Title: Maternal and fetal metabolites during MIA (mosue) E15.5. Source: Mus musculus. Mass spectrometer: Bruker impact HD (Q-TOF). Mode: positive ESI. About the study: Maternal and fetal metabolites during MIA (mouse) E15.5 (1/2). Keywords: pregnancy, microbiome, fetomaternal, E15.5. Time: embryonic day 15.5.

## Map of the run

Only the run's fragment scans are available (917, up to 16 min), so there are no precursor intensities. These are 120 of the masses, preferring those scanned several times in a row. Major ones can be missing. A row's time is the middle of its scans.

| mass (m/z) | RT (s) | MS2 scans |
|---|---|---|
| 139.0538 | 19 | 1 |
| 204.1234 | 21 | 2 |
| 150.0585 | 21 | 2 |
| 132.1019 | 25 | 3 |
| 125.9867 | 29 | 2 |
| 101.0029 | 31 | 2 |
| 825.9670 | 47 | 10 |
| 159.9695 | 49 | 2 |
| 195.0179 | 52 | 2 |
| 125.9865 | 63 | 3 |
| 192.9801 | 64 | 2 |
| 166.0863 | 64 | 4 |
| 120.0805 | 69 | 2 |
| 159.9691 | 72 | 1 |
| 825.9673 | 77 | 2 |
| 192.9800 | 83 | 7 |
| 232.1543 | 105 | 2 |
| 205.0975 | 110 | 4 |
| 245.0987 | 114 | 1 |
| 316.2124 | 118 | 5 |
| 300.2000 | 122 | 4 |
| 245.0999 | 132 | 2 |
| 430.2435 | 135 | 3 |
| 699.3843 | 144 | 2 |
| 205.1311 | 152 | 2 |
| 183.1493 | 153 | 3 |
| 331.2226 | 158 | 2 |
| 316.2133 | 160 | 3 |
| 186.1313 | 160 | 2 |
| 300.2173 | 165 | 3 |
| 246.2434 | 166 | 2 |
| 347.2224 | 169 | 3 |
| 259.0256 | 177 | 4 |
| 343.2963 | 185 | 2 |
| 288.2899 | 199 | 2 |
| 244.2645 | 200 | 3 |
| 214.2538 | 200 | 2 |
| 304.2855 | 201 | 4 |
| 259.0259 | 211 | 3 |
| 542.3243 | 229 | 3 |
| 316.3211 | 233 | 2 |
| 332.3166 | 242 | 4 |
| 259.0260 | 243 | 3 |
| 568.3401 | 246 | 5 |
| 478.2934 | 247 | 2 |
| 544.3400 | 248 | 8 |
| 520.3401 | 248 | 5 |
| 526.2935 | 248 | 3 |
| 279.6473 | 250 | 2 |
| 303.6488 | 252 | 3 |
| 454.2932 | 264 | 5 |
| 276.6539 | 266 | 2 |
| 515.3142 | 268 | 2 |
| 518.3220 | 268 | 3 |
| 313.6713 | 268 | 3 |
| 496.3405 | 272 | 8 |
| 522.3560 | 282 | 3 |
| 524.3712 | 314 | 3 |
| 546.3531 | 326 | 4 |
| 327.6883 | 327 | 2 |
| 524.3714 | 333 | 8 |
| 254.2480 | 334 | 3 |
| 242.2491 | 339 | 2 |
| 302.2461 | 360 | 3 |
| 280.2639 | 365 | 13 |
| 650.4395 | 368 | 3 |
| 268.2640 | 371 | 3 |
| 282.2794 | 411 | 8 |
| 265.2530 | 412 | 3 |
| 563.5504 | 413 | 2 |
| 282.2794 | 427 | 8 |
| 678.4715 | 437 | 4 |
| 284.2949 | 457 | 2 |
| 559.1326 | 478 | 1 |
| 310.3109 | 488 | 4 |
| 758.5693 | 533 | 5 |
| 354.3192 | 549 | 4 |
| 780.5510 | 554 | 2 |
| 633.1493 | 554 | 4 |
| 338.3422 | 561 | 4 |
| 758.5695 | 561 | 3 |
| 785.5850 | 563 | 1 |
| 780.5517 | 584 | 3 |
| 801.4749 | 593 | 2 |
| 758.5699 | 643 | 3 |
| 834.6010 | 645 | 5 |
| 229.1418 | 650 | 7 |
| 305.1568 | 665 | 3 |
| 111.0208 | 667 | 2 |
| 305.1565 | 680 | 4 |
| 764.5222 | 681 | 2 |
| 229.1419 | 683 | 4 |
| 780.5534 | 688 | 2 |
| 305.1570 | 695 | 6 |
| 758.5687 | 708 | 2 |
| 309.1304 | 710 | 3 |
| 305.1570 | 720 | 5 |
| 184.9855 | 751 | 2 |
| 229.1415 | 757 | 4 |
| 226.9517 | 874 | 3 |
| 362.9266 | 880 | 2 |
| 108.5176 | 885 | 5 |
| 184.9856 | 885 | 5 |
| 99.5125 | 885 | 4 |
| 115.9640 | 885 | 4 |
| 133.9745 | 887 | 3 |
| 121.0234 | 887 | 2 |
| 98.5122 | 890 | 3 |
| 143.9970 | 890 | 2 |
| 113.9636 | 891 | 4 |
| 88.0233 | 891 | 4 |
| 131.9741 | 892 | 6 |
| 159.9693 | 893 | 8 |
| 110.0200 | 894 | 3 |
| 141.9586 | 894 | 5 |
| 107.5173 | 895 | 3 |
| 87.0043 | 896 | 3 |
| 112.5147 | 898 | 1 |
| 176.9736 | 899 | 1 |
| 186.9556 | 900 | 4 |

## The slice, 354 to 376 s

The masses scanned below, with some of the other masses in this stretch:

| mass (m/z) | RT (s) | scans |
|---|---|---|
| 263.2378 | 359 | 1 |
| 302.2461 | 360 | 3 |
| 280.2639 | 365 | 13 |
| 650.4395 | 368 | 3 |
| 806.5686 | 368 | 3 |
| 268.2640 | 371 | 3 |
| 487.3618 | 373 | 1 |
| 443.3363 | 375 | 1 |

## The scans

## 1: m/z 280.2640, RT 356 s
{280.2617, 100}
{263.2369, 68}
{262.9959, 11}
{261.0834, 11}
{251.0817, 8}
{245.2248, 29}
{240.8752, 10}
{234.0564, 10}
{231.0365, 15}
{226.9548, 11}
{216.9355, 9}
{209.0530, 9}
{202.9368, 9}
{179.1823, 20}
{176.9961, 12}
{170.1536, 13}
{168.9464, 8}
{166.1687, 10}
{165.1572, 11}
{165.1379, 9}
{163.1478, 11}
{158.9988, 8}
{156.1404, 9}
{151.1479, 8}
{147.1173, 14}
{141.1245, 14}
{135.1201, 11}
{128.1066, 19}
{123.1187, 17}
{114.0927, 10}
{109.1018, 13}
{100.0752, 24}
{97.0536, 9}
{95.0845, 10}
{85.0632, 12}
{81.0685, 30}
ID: A weak lead: FA 18:2 amide, C18H33NO, [M+H]+.

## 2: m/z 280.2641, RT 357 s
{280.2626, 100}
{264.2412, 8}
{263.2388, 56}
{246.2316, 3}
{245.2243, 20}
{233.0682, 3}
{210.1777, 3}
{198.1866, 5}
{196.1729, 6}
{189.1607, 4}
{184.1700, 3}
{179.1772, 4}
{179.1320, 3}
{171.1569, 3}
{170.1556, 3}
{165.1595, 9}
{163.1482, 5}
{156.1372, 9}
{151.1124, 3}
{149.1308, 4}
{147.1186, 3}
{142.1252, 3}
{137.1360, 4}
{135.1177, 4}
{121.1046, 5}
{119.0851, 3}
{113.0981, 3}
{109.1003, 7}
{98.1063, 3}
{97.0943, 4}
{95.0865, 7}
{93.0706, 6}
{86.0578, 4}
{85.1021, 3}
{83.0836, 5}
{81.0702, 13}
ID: Best ion formula, uncertain: C18H34NO+.

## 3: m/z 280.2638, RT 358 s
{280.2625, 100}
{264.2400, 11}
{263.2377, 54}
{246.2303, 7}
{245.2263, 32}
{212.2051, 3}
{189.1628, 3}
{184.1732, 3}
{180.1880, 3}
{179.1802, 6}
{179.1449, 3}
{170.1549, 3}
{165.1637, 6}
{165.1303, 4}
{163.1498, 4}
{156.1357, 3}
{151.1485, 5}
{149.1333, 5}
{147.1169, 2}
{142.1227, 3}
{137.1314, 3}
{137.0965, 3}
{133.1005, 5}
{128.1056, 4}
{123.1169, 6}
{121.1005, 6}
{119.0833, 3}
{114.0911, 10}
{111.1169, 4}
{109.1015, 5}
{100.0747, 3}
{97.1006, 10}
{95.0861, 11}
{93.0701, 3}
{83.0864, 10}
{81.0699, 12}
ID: A weak lead: FA 18:2 amide, C18H33NO, [M+H]+.
Fragment ions: 280.2625 C18H34NO+ (precursor); 263.2377 C18H31O+ loss of NH3; 245.2263 C18H29+ loss of H2O + NH3; 165.1637 C12H21+; 151.1485 C11H19+; 147.1169 C11H15+; 142.1227 C8H16NO+; 137.1314 C10H17+; 137.0965 C9H13O+; 133.1005 C10H13+; 128.1056 C7H14NO+; 123.1169 C9H15+; 121.1005 C9H13+; 114.0911 C6H12NO+; 111.1169 C8H15+; 109.1015 C8H13+; 100.0747 C5H10NO+; 97.1006 C7H13+; 95.0861 C7H11+; 93.0701 C7H9+; 81.0699 C6H9+

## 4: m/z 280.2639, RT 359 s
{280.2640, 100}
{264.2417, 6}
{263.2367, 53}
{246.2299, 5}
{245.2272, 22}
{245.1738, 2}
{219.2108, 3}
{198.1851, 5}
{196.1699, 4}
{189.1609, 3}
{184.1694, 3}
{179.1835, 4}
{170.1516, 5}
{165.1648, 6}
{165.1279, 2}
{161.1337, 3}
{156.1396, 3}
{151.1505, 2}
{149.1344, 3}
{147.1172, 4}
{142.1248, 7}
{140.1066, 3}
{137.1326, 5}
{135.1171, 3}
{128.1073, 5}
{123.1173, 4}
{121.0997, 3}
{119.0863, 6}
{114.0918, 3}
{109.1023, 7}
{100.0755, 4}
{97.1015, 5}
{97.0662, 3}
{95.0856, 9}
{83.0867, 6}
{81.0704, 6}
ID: The ion is C18H34NO+.
Fragment ions: 280.2640 C18H34NO+ (precursor); 263.2367 C18H31O+ loss of NH3; 219.2108 C16H27+ loss of C2H7NO; 198.1851 C12H24NO+ loss of C6H10; 196.1699 C12H22NO+ loss of C6H12; 184.1694 C11H22NO+ loss of C7H12; 147.1172 C11H15+; 140.1066 C8H14NO+; 137.1326 C10H17+; 135.1171 C10H15+; 128.1073 C7H14NO+; 123.1173 C9H15+; 121.0997 C9H13+; 114.0918 C6H12NO+; 100.0755 C5H10NO+; 97.1015 C7H13+; 95.0856 C7H11+; 81.0704 C6H9+

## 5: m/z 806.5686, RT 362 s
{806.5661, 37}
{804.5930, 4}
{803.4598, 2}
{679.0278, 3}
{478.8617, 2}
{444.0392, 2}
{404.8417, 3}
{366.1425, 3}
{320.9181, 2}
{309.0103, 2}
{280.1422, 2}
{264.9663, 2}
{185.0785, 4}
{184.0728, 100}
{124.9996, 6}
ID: Fragments are those of a phosphatidylcholine. Mass fits PC 38:6, C46H80NO8P, as [M+H]+. Only the total of carbons and double bonds is known.
Fragment ions: 806.5661 C46H81NO8P+ (precursor); 184.0728 C5H15NO4P+; 124.9996 C2H6O4P+

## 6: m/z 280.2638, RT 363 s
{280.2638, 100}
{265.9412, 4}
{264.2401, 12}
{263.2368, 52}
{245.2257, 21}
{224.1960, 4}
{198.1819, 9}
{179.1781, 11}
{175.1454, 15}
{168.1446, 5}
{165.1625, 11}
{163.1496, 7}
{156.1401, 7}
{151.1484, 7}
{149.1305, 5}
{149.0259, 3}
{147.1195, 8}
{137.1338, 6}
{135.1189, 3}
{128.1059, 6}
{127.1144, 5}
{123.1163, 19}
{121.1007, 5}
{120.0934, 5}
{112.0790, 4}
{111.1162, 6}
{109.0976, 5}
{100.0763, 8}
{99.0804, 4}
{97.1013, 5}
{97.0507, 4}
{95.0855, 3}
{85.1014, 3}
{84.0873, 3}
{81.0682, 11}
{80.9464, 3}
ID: The ion is C18H34NO+.
Fragment ions: 280.2638 C18H34NO+ (precursor); 263.2368 C18H31O+ loss of NH3; 245.2257 C18H29+ loss of H2O + NH3; 179.1781 C13H23+; 165.1625 C12H21+; 151.1484 C11H19+; 128.1059 C7H14NO+; 123.1163 C9H15+; 121.1007 C9H13+; 111.1162 C8H15+; 100.0763 C5H10NO+; 99.0804 C6H11O+; 97.1013 C7H13+; 95.0855 C7H11+; 85.1014 C6H13+

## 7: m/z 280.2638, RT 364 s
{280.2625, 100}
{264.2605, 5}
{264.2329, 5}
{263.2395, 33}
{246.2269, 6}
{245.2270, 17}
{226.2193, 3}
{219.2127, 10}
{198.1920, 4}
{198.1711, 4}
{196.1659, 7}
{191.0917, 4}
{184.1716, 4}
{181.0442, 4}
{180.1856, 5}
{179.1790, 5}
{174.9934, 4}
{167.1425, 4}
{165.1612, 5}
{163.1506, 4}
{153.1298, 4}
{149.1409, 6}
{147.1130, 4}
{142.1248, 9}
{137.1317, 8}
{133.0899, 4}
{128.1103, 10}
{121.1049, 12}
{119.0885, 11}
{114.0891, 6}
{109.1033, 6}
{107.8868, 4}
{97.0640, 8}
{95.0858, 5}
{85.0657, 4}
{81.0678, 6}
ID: Best ion formula, uncertain: C18H34NO+.

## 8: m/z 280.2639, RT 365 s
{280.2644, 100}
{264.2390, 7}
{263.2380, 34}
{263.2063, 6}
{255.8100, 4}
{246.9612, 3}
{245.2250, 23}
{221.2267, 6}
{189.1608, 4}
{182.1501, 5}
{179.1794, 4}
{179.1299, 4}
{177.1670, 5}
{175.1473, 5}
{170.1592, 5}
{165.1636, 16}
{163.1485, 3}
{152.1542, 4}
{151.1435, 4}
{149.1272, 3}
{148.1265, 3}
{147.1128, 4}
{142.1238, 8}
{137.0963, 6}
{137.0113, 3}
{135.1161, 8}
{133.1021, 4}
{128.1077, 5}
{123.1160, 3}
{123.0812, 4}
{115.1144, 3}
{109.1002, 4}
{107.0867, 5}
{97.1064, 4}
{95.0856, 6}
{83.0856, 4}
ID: The ion is C18H34NO+.

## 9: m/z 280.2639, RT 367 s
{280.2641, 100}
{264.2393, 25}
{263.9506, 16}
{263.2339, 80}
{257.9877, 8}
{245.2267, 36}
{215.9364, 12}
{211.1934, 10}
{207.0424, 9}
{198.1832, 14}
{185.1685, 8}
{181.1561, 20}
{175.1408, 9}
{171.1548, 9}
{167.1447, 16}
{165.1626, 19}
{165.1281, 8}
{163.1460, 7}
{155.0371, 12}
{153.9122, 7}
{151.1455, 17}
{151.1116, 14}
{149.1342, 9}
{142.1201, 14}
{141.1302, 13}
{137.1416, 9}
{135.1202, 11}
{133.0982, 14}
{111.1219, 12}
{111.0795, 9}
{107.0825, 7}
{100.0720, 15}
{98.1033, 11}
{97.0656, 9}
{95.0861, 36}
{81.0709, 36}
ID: The ion is C18H34NO+.

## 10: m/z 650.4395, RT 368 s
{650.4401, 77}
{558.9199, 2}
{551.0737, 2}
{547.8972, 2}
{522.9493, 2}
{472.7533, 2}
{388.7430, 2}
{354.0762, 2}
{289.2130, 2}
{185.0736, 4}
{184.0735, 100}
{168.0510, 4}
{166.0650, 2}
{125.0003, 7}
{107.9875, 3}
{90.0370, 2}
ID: A weak lead: PC 25:1;O, C33H64NO9P, [M+H]+. This scan alone may not settle the call.
Fragment ions: 650.4401 C33H65NO9P+ (precursor); 184.0735 C5H15NO4P+; 125.0003 C2H6O4P+

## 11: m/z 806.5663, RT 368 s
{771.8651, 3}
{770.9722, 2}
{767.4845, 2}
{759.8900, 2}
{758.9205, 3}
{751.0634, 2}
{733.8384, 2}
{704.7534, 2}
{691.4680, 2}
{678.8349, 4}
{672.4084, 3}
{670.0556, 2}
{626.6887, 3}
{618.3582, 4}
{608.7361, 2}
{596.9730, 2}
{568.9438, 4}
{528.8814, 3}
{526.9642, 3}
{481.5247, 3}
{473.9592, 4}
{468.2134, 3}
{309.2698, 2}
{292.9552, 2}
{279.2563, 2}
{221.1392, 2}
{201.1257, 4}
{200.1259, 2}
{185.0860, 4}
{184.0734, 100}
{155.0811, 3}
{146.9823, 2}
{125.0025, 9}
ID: Likely the lipid PC 38:6 (C46H80NO8P, [M+H]+).
Fragment ions: 184.0734 C5H15NO4P+

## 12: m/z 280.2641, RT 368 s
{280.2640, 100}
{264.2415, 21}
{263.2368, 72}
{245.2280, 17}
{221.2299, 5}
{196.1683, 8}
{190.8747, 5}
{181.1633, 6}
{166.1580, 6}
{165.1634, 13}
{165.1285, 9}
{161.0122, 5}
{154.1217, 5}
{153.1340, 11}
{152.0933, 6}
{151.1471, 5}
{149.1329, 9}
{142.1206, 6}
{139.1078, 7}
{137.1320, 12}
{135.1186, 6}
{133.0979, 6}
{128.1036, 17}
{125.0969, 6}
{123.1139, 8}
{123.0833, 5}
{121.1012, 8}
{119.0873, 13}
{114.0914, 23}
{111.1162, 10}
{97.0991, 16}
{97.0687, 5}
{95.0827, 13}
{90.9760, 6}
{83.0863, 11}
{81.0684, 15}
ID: A weak lead: FA 18:2 amide, C18H33NO, [M+H]+.
Fragment ions: 280.2640 C18H34NO+ (precursor); 263.2368 C18H31O+ loss of NH3; 196.1683 C12H22NO+ loss of C6H12; 166.1580 C11H20N+; 165.1634 C12H21+; 154.1217 C9H16NO+; 151.1471 C11H19+; 149.1329 C11H17+; 137.1320 C10H17+; 121.1012 C9H13+; 114.0914 C6H12NO+; 111.1162 C8H15+; 83.0863 C6H11+

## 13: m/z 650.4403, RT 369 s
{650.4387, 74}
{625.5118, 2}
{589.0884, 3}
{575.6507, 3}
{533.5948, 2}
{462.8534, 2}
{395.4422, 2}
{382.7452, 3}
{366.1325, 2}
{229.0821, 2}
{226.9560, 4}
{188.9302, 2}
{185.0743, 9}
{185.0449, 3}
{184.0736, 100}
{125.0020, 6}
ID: A weak lead: PC 25:1;O, C33H64NO9P, [M+H]+. This scan alone may not settle the call.

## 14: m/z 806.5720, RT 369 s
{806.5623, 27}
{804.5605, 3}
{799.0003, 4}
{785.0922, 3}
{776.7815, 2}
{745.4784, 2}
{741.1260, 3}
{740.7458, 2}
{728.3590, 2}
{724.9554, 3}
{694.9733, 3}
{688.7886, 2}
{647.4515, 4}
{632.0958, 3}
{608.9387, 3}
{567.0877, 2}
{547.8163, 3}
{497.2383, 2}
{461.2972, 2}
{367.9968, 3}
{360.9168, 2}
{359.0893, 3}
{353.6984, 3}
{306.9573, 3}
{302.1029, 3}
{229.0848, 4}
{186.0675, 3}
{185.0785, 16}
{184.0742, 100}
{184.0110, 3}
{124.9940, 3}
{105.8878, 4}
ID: Fragments are those of a phosphatidylcholine. Mass fits PC 38:6, C46H80NO8P, as [M+H]+.

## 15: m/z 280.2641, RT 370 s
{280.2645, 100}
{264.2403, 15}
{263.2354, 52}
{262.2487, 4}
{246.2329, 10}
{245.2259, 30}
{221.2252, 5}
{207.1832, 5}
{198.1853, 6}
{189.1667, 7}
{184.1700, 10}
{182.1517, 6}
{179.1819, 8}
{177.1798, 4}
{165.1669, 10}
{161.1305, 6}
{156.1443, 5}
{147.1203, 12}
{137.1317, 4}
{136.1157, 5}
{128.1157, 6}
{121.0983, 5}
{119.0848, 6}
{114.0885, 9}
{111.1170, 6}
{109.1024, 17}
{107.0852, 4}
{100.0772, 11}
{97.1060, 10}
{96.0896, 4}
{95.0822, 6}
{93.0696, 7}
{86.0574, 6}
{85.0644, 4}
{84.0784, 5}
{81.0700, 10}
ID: A weak lead: FA 18:2 amide, C18H33NO, [M+H]+.
Fragment ions: 280.2645 C18H34NO+ (precursor); 263.2354 C18H31O+ loss of NH3; 246.2329 C18H30+•; 245.2259 C18H29+ loss of H2O + NH3; 221.2252 C16H29+ loss of C2H5NO; 198.1853 C12H24NO+ loss of C6H10; 184.1700 C11H22NO+ loss of C7H12; 137.1317 C10H17+; 119.0848 C9H11+; 111.1170 C8H15+; 107.0852 C8H11+; 93.0696 C7H9+; 85.0644 C5H9O+; 81.0700 C6H9+

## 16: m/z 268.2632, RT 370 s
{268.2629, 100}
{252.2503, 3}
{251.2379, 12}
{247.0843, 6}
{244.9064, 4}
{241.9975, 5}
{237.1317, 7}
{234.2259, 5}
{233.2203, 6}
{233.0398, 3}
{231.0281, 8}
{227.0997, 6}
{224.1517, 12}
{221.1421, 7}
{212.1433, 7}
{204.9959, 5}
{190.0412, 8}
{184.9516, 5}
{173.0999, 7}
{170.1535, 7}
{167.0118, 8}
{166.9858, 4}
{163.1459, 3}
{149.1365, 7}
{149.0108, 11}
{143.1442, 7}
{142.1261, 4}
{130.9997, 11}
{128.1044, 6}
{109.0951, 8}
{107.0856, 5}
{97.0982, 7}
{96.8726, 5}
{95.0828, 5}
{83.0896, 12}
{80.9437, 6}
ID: Best ion formula, uncertain: C17H34NO+.

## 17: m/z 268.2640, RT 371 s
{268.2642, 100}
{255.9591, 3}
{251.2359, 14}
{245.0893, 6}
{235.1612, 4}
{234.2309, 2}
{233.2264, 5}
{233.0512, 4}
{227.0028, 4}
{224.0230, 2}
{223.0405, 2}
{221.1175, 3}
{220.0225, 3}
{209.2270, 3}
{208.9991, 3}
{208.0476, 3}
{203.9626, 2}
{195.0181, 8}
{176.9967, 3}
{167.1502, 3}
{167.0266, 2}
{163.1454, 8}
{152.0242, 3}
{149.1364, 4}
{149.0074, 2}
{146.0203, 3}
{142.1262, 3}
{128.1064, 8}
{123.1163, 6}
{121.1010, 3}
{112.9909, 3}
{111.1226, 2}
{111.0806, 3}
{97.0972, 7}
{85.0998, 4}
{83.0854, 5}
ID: Best ion formula, uncertain: C17H34NO+.

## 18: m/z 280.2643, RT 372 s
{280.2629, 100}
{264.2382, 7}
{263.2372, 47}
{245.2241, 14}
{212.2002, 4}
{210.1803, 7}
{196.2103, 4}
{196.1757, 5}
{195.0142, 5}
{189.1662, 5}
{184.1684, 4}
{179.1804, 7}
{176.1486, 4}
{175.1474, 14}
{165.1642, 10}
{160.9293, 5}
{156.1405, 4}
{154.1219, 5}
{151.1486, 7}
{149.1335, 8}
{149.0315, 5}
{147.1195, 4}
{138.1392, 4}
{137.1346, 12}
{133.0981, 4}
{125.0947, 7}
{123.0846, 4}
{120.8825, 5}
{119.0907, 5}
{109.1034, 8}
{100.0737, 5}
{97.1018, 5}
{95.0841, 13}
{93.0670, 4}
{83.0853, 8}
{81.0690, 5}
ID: A weak lead: FA 18:2 amide, C18H33NO, [M+H]+.
Fragment ions: 280.2629 C18H34NO+ (precursor); 263.2372 C18H31O+ loss of NH3; 245.2241 C18H29+ loss of H2O + NH3; 212.2002 C13H26NO+ loss of C5H8; 184.1684 C11H22NO+ loss of C7H12; 165.1642 C12H21+; 154.1219 C9H16NO+; 151.1486 C11H19+; 125.0947 C8H13O+; 97.1018 C7H13+; 95.0841 C7H11+; 83.0853 C6H11+; 81.0690 C6H9+

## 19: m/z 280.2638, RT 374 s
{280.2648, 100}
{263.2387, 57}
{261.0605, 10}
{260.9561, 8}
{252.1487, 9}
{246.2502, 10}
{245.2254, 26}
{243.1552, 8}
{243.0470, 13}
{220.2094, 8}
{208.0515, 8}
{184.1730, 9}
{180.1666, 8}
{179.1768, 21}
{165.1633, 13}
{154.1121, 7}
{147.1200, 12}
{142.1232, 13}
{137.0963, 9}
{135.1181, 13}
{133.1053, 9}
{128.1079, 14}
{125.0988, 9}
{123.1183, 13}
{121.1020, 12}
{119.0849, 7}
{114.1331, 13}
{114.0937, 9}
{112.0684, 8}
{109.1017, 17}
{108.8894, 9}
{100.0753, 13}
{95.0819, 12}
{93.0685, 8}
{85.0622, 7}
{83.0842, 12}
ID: Mass differences fit H2O + NH3 to 245.2254. No formula scored well. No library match.

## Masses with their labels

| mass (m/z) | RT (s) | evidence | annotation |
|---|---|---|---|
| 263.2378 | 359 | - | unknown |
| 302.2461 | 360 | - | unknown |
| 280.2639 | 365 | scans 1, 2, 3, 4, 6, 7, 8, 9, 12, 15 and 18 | tentatively FA 18:2 amide, C18H33NO [M+H]+ |
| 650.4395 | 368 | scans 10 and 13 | tentatively PC 25:1;O, C33H64NO9P [M+H]+ |
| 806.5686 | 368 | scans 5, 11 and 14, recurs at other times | PC 38:6, C46H80NO8P [M+H]+ (perhaps background, or a peak's tail) |
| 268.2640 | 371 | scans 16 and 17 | tentatively C17H34NO+ |
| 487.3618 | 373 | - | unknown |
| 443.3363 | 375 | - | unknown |